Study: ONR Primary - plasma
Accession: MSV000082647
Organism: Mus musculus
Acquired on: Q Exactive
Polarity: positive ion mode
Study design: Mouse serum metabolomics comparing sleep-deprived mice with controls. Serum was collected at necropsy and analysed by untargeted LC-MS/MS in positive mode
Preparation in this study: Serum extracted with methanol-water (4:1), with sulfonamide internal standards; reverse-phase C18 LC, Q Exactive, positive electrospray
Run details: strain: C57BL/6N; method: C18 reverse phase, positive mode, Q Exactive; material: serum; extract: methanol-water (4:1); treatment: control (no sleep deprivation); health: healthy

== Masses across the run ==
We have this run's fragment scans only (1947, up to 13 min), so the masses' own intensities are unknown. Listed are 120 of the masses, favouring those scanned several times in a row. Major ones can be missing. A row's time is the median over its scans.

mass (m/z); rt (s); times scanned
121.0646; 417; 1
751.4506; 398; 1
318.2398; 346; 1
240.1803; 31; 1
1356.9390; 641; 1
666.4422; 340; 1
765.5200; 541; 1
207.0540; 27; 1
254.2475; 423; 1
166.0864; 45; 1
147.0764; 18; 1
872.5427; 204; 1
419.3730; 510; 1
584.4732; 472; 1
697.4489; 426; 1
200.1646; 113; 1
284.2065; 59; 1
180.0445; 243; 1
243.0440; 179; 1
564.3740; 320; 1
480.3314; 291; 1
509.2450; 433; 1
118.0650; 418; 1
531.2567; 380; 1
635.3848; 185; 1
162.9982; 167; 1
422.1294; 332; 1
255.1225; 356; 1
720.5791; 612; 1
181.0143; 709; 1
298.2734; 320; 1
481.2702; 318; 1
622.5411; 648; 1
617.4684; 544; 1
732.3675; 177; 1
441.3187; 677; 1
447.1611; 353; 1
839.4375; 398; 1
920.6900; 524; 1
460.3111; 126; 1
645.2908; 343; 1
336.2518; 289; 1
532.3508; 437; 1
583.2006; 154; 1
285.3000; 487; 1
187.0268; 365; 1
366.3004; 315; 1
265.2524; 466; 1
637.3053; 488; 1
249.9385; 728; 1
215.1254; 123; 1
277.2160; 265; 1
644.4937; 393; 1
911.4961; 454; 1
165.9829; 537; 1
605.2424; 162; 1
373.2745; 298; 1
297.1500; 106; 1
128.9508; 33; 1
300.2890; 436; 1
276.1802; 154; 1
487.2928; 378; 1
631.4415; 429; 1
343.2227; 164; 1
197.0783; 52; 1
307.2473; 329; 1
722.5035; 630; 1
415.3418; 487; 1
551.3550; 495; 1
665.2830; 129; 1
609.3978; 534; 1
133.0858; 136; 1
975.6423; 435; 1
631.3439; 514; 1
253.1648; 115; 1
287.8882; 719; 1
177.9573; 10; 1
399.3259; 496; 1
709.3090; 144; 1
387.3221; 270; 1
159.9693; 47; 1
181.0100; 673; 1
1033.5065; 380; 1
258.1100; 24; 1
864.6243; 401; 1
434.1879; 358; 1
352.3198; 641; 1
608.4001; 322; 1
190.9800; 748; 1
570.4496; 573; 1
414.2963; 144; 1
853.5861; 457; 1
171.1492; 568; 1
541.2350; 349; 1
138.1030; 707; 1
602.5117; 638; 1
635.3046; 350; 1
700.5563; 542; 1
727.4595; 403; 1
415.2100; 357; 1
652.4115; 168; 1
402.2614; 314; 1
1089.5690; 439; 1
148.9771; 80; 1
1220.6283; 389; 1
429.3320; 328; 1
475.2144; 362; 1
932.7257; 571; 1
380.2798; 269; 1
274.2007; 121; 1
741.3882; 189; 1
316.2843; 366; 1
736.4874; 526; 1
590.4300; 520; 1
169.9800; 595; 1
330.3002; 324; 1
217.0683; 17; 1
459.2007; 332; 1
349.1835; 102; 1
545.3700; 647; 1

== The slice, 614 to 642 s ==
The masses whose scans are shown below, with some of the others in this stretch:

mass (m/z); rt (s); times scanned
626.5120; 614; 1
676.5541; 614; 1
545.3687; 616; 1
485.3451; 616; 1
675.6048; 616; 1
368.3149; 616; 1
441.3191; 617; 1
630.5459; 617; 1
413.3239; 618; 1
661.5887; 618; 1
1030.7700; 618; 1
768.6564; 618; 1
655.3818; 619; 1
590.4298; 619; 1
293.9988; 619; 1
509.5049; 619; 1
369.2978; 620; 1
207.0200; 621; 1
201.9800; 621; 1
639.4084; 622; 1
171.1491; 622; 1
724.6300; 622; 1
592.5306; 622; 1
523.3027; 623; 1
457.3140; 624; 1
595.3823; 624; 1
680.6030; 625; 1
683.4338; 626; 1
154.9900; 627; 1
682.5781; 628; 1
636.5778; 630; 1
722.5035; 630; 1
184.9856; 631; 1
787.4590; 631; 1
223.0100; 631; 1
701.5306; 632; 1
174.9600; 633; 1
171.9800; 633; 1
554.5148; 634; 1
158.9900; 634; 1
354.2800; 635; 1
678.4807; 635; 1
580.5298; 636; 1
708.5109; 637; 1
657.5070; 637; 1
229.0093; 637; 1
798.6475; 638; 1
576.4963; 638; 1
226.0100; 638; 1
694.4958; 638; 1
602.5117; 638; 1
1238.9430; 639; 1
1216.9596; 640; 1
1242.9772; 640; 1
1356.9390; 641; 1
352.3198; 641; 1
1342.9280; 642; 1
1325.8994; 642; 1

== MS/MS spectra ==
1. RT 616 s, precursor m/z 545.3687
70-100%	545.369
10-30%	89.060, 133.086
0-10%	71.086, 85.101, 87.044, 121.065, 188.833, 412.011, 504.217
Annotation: Ranked ion formulas (unconfirmed): C29H53O9+ 0.63. Top candidate: [M+H]+ of C29H52O9. Under C29H53O9+: fragment formulas: 121.065 C8H9O+, 89.060 C4H9O2+, 87.044 C4H7O2+, 85.101 C6H13+, 71.086 C5H11+. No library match.

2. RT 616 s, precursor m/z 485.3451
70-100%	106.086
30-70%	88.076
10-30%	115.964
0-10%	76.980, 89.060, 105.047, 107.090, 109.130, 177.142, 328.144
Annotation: Fragments with one fitting formula: 106.086 C4H12NO2+, 89.060 C4H9O2+, 88.076 C4H10NO+. No confident formula. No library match.

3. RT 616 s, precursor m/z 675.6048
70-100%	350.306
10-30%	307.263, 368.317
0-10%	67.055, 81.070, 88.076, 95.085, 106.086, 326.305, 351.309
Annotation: Fragments with one fitting formula: 106.086 C4H12NO2+, 88.076 C4H10NO+, 81.070 C6H9+. Ranked ion formulas (unconfirmed): C42H79N2O4+ 0.20. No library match.

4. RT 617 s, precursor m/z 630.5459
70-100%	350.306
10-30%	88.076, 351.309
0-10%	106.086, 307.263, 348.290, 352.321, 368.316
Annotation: Ion C40H72NO4+, likely [M+H]+ of C40H71NO4; structure open. Estimated probability 0.97. Class: Fatty Acyls.
Candidates for C40H71NO4 [M+H]+, with the chance of each: CCCCCC=CCC=CCCCCCCCC(=O)OCCNCCOC(=O)CCCCCCCC=CCC=CCCCCC, p=0.28; CCCCCC=CCC=CCCCCCCCC(=O)OCC(CNC)OC(=O)CCCCCCCC=CCC=CCCCCC, p=0.06; something else, p=0.66
Fragment ions: 368.316: C22H42NO3+; 352.321: C22H42NO2+; 350.306: C22H40NO2+; 106.086: C4H12NO2+; 88.076: C4H10NO+

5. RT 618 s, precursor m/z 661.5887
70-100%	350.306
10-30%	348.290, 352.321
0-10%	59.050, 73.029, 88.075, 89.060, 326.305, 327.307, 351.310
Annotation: Fragments with one fitting formula: 89.060 C4H9O2+, 88.075 C4H10NO+, 73.029 C3H5O2+, 59.050 C3H7O+. Ranked ion formulas (unconfirmed): C41H77N2O4+ 0.38. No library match.

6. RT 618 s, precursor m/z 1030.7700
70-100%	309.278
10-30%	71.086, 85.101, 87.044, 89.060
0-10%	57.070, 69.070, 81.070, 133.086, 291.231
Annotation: Fragments with one fitting formula: 89.060 C4H9O2+, 87.044 C4H7O2+, 85.101 C6H13+, 71.086 C5H11+, 69.070 C5H9+, 57.070 C4H9+. No confident formula. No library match.

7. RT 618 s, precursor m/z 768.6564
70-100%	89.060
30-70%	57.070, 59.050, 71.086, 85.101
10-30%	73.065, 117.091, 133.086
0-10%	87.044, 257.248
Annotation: Ion C42H90NO10+, likely [M+NH4]+ of C42H86O10; structure open. Estimated probability 0.77.
Candidates for C42H86O10 [M+NH4]+, with the chance of each: CCCCCCCCCCCCCCCCCCCCCCCCOCCOCCOCCOCCOCCOCCOCCOCCOCCO, p=0.44; CCCCCCCCCCCCOCCOCCOCCOCCOCCOCCOCCOCCOCCOCCCCCCCCCCCC, p=0.06; CCCCCCCCCCCCCCCCOCCOCCOCCOCCOCCOCCOCCOCCOCCOCCCCCCCC, p=0.05; something else, p=0.45
Fragment ions: 257.248: C16H33O2+; 117.091: C6H13O2+; 87.044: C4H7O2+; 85.101: C6H13+; 73.065: C4H9O+; 71.086: C5H11+; 59.050: C3H7O+; 57.070: C4H9+

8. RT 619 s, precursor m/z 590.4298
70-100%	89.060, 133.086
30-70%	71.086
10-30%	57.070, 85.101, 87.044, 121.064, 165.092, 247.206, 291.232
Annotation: Fragments with one fitting formula: 89.060 C4H9O2+, 87.044 C4H7O2+, 85.101 C6H13+, 71.086 C5H11+, 57.070 C4H9+. Often a marker: 89.060 (polyethylene glycol unit); isomers are possible. No confident formula. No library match.

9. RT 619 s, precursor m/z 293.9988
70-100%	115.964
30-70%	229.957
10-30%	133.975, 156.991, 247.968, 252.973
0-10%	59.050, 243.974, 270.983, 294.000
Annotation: Reads as inorganic or metal-containing ion. Estimated probability 0.80.

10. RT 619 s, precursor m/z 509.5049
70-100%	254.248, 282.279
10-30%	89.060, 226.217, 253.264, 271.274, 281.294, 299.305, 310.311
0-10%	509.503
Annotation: [M+H]+ of C32H64N2O2; probably N-[2-(tetradecanoylamino)ethyl]hexadecanamide, CCCCCCCCCCCCCCCC(=O)NCCNC(=O)CCCCCCCCCCCCC or a near isomer. Estimated probability 0.78.
Fragment ions: 509.503: C32H65N2O2+ precursor; 310.311: C20H40NO+ (loss of C12H25NO); 299.305: C18H39N2O+; 282.279: C18H36NO+; 281.294: C18H37N2+; 271.274: C16H35N2O+; 254.248: C16H32NO+; 253.264: C16H33N2+; 226.217: C14H28NO+

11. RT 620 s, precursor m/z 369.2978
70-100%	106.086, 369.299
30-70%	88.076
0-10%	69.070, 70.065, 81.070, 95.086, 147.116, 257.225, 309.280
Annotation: Fragments with one fitting formula: 147.116 C11H15+, 106.086 C4H12NO2+, 95.086 C7H11+, 88.076 C4H10NO+, 81.070 C6H9+, 70.065 C4H8N+, 69.070 C5H9+. No confident formula. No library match.

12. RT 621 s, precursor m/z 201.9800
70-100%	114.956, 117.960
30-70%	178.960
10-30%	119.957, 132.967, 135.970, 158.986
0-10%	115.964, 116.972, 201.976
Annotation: Reads as inorganic or metal-containing ion. Estimated probability 0.80.

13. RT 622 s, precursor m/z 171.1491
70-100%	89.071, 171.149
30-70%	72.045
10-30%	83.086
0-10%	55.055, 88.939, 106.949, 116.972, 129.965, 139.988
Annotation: Tentatively 3-Cyclohexyl-1,1-dimethylurea, CN(C)C(=O)NC1CCCCC1 (C9H18N2O, [M+H]+). Estimated probability 0.52.
Candidates for C9H18N2O [M+H]+, with the chance of each: 3-Cyclohexyl-1,1-dimethylurea, CN(C)C(=O)NC1CCCCC1, p=0.52; something else, p=0.48
Fragment ions: 171.149: C9H19N2O+ precursor; 89.071: C3H9N2O+ (loss of C6H10); 83.086: C6H11+ (loss of C3H8N2O); 72.045: C3H6NO+ (loss of C6H13N); 55.055: C4H7+ (loss of C5H12N2O)

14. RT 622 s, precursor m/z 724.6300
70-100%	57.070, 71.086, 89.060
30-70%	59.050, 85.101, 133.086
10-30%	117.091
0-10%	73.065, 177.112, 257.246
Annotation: Ion C40H86NO9+, likely [M+NH4]+ of C40H82O9; structure open. Estimated probability 0.77.
Candidates for C40H82O9 [M+NH4]+, with the chance of each: CCCCCCCCCCCCOCCOCCOCCOCCOCCOCCOCCOCCOCCCCCCCCCCCC, p=0.43; CCCCCCCCCCCCCCCCOCCOCCOCCOCCOCCOCCOCCOCCOCCCCCCCC, p=0.19; CCCCCCCCCCCCCCCCCCOCCOCCOCCOCCOCCOCCOCCOCCOCCCCCC, p=0.06; something else, p=0.32
Fragment ions: 117.091: C6H13O2+; 85.101: C6H13+; 73.065: C4H9O+; 71.086: C5H11+; 59.050: C3H7O+; 57.070: C4H9+

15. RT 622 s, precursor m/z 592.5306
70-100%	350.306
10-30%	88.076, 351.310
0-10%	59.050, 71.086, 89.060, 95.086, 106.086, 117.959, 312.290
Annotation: Fragments with one fitting formula: 106.086 C4H12NO2+, 88.076 C4H10NO+. Ranked ion formulas (unconfirmed): C37H70NO4+ 0.76. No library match.

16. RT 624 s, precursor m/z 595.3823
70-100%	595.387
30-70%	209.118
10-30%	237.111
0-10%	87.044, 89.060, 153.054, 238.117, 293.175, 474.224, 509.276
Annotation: Fragments with one fitting formula: 89.060 C4H9O2+, 87.044 C4H7O2+. Ranked ion formulas (unconfirmed): C33H55O9+ 0.47. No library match.

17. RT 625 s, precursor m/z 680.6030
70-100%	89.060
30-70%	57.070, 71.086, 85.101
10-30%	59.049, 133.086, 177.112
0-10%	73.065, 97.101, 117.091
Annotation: Ion C38H82NO8+, likely [M+NH4]+ of C38H78O8; structure open. Estimated probability 0.75.
Fragment ions: 117.091: C6H13O2+; 97.101: C7H13+; 85.101: C6H13+; 73.065: C4H9O+; 71.086: C5H11+; 59.049: C3H7O+; 57.070: C4H9+

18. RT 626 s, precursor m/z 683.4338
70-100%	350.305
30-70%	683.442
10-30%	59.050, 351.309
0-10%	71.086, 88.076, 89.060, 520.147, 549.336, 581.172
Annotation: Fragments with one fitting formula: 89.060 C4H9O2+, 59.050 C3H7O+. No confident formula. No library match.

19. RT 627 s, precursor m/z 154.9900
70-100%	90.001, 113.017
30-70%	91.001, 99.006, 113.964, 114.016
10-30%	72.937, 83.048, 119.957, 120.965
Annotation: Reads as iron adduct ion (FeC4H7N2O+). This scan alone may not settle the call. Estimated probability 0.90.

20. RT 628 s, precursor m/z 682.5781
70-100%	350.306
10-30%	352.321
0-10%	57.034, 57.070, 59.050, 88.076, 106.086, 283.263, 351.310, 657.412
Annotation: Fragments with one fitting formula: 106.086 C4H12NO2+, 88.076 C4H10NO+, 59.050 C3H7O+. Ranked ion formulas (unconfirmed): C44H76NO4+ 0.33. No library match.

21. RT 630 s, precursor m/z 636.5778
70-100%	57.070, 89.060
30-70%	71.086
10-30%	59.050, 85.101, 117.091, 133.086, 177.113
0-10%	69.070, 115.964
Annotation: Tentatively CCCCCCCCCCCCOCCOCCOCCOCCOCCOCCOCCCCCCCCCCCC or a related isomer (C36H74O7, [M+NH4]+). Estimated probability 0.50.
Candidates for C36H74O7 [M+NH4]+, with the chance of each: CCCCCCCCCCCCOCCOCCOCCOCCOCCOCCOCCCCCCCCCCCC, p=0.34; CCCCCCCCCCCCCCCCOCCOCCOCCOCCOCCOCCOCCCCCCCC, p=0.27; CCCCCCCCCCCCCCCCCCOCCOCCOCCOCCOCCOCCOCCCCCC, p=0.08; something else, p=0.31
Fragment ions: 117.091: C6H13O2+; 85.101: C6H13+; 71.086: C5H11+; 69.070: C5H9+; 59.050: C3H7O+; 57.070: C4H9+

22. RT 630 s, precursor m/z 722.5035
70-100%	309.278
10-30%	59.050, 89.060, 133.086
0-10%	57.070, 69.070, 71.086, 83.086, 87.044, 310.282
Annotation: Tentative composition C37H72NO12+. Estimated probability 0.51.
Candidates for C37H68O12 [M+NH4]+, with the chance of each: CCCCCCCCCc1ccc(OCCOCCOCCOCCOCCOCCOCCOCCOCCOCCOCCO)cc1, p=0.16; something else, p=0.84
Fragment ions: 309.278: C20H37O2+; 89.060: C4H9O2+; 71.086: C5H11+; 59.050: C3H7O+; 57.070: C4H9+

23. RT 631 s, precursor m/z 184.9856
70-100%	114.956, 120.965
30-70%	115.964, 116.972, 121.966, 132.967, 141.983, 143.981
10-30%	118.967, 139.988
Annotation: Reads as inorganic or metal-containing ion. Estimated probability 0.80.

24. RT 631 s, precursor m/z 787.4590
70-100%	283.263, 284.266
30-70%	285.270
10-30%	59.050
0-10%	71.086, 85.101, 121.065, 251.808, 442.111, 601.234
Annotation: Fragments with one fitting formula: 121.065 C8H9O+, 85.101 C6H13+, 71.086 C5H11+, 59.050 C3H7O+. No confident formula. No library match.

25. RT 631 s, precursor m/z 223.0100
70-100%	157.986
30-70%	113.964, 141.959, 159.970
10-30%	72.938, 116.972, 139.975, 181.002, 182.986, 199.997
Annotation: Reads as inorganic or metal-containing ion. Estimated probability 0.80.

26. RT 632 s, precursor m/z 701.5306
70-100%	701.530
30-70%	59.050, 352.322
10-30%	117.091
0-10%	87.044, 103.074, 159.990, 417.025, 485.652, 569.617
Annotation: Fragments with one fitting formula: 117.091 C6H13O2+, 87.044 C4H7O2+, 59.050 C3H7O+. No confident formula. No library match.

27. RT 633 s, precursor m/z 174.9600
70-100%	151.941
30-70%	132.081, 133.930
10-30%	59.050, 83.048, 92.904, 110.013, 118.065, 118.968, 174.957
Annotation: Reads as inorganic or metal-containing ion. Estimated probability 0.80.

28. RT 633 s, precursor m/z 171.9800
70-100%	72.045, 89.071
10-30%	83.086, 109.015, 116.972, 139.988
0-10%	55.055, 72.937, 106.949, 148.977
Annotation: No confident formula. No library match.

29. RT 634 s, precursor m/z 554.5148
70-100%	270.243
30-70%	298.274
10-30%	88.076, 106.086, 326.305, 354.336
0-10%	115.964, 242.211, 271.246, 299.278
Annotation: Ion C34H68NO4+, likely [M+H]+ of C34H67NO4; structure open. Estimated probability 0.97. Class: Fatty Acyls.
Candidates for C34H67NO4 [M+H]+, with the chance of each: CCCCCCCCCCCCCCCCCC(=O)OCCN(CCO)C(=O)CCCCCCCCCCC (in silico), p=0.12; 2-(2-dodecanoyloxyethylamino)ethyl octadecanoate, CCCCCCCCCCCCCCCCCC(=O)OCCNCCOC(=O)CCCCCCCCCCC, p=0.04; something else, p=0.84
Fragment ions: 354.336: C22H44NO2+; 326.305: C20H40NO2+; 298.274: C18H36NO2+; 270.243: C16H32NO2+; 242.211: C14H28NO2+; 106.086: C4H12NO2+; 88.076: C4H10NO+

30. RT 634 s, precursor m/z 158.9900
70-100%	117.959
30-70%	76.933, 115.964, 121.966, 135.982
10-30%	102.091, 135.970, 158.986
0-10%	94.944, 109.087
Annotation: Reads as inorganic or metal-containing ion. Estimated probability 0.80.

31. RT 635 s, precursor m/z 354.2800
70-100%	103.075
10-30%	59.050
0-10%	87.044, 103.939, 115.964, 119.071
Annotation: Fragments with one fitting formula: 103.075 C5H11O2+, 87.044 C4H7O2+, 59.050 C3H7O+. No confident formula. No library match.

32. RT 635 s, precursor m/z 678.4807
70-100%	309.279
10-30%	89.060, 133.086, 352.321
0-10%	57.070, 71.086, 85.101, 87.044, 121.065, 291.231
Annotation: Fragments with one fitting formula: 89.060 C4H9O2+, 87.044 C4H7O2+, 85.101 C6H13+, 71.086 C5H11+, 57.070 C4H9+. Often a marker: 89.060 (polyethylene glycol unit); isomers are possible. No confident formula. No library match.

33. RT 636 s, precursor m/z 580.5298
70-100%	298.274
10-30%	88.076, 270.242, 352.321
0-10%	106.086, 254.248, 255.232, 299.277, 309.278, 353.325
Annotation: Tentative composition C36H70NO4+. Estimated probability 0.70.
Fragment ions: 352.321: C22H42NO2+; 298.274: C18H36NO2+; 270.242: C16H32NO2+; 106.086: C4H12NO2+; 88.076: C4H10NO+

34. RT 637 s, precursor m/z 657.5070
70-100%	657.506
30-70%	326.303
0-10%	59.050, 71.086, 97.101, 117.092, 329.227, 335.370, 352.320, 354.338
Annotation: Fragments with one fitting formula: 97.101 C7H13+, 71.086 C5H11+, 59.050 C3H7O+. No confident formula. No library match.

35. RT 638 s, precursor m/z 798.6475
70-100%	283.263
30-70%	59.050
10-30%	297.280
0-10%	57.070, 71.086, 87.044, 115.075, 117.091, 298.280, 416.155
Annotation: Fragments with one fitting formula: 115.075 C6H11O2+, 59.050 C3H7O+. No confident formula. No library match.

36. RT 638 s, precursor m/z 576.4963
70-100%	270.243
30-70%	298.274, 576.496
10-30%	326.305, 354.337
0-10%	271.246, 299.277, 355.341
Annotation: Elutes with scan 29, and the two masses fit one molecule, C34H67NO4, as [M+H]+ there and [M+Na]+ here. Without that clue: Ranked ion formulas (unconfirmed): C36H66NO4+ 0.36. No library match.

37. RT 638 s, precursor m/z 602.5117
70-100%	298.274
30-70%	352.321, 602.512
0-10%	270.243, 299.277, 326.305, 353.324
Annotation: Tentative composition C36H69NNaO4+. This ion alone may not settle the call. Estimated probability 0.69.
Fragment ions: 602.512: C36H69NNaO4+ precursor; 352.321: C22H42NO2+; 326.305: C20H40NO2+; 298.274: C18H36NO2+; 270.243: C16H32NO2+

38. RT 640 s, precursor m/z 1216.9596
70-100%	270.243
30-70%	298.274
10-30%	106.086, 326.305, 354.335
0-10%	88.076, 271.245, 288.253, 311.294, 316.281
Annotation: Fragments with one fitting formula: 106.086 C4H12NO2+, 88.076 C4H10NO+. No confident formula. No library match.

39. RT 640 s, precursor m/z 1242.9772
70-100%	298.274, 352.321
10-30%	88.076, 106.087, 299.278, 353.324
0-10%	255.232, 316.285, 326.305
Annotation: Fragments with one fitting formula: 106.087 C4H12NO2+, 88.076 C4H10NO+. No confident formula. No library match.

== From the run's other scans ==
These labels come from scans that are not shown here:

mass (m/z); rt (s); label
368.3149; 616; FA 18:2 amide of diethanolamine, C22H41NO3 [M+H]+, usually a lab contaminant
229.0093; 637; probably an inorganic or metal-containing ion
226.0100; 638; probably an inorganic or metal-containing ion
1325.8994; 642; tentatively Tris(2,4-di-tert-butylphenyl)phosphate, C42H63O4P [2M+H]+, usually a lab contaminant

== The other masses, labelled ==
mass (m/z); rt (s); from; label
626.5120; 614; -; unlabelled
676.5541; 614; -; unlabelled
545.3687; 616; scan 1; unlabelled
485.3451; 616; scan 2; unlabelled
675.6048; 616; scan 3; unlabelled
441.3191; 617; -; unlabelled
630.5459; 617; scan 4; probably C40H71NO4 [M+H]+
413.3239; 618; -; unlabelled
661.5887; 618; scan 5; unlabelled
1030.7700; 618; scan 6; unlabelled
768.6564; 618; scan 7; probably C42H86O10 [M+NH4]+
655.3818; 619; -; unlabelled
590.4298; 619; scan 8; unlabelled
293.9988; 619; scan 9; probably an inorganic or metal-containing ion
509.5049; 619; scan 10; likely N-[2-(tetradecanoylamino)ethyl]hexadecanamide or an isomer, C32H64N2O2 [M+H]+, usually a lab contaminant
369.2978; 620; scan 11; unlabelled
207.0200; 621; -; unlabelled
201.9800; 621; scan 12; probably an inorganic or metal-containing ion
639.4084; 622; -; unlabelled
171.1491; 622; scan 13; tentatively 3-Cyclohexyl-1,1-dimethylurea, C9H18N2O [M+H]+
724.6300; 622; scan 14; probably C40H82O9 [M+NH4]+
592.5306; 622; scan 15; unlabelled
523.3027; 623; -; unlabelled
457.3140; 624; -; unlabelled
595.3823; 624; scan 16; unlabelled
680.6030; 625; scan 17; probably C38H78O8 [M+NH4]+
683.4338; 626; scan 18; unlabelled
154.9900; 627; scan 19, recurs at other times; probably an iron adduct ion (perhaps background, or a peak's tail)
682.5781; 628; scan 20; unlabelled
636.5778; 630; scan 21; tentatively CCCCCCCCCCCCOCCOCCOCCOCCOCCOCCOCCCCCCCCCCCC or an isomer, C36H74O7 [M+NH4]+, usually a lab contaminant
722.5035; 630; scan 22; tentatively C37H72NO12+
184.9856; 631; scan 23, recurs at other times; probably an inorganic or metal-containing ion (perhaps background, or a peak's tail)
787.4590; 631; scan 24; unlabelled
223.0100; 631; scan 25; probably an inorganic or metal-containing ion
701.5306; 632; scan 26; unlabelled
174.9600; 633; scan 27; probably an inorganic or metal-containing ion
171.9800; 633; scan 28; unlabelled
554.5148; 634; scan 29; probably C34H67NO4 [M+H]+
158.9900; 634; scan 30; probably an inorganic or metal-containing ion
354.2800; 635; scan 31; unlabelled
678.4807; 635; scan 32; unlabelled
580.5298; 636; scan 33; tentatively C36H70NO4+
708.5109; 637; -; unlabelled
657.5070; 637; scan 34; unlabelled
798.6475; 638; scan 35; unlabelled
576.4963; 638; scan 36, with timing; probably [M+Na]+ of the molecule that gives 554.5148 (C34H67NO4)
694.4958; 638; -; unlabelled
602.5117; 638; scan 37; tentatively C36H69NNaO4+
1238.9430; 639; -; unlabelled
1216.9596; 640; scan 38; unlabelled
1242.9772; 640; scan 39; unlabelled
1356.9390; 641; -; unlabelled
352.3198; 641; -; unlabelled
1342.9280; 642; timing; probably [2M+NH4]+ of the molecule that gives 1325.8994 (tentatively Tris(2,4-di-tert-butylphenyl)phosphate), usually a lab contaminant

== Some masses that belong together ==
- At 634 s, 2 masses probably come from one molecule, C34H67NO4: 554.5148 [M+H]+ and 576.4963 [M+Na]+.
- At 642 s, 2 masses probably come from one molecule, tentatively Tris(2,4-di-tert-butylphenyl)phosphate (C42H63O4P), usually a lab contaminant: 1325.8994 [2M+H]+ and 1342.9280 [2M+NH4]+.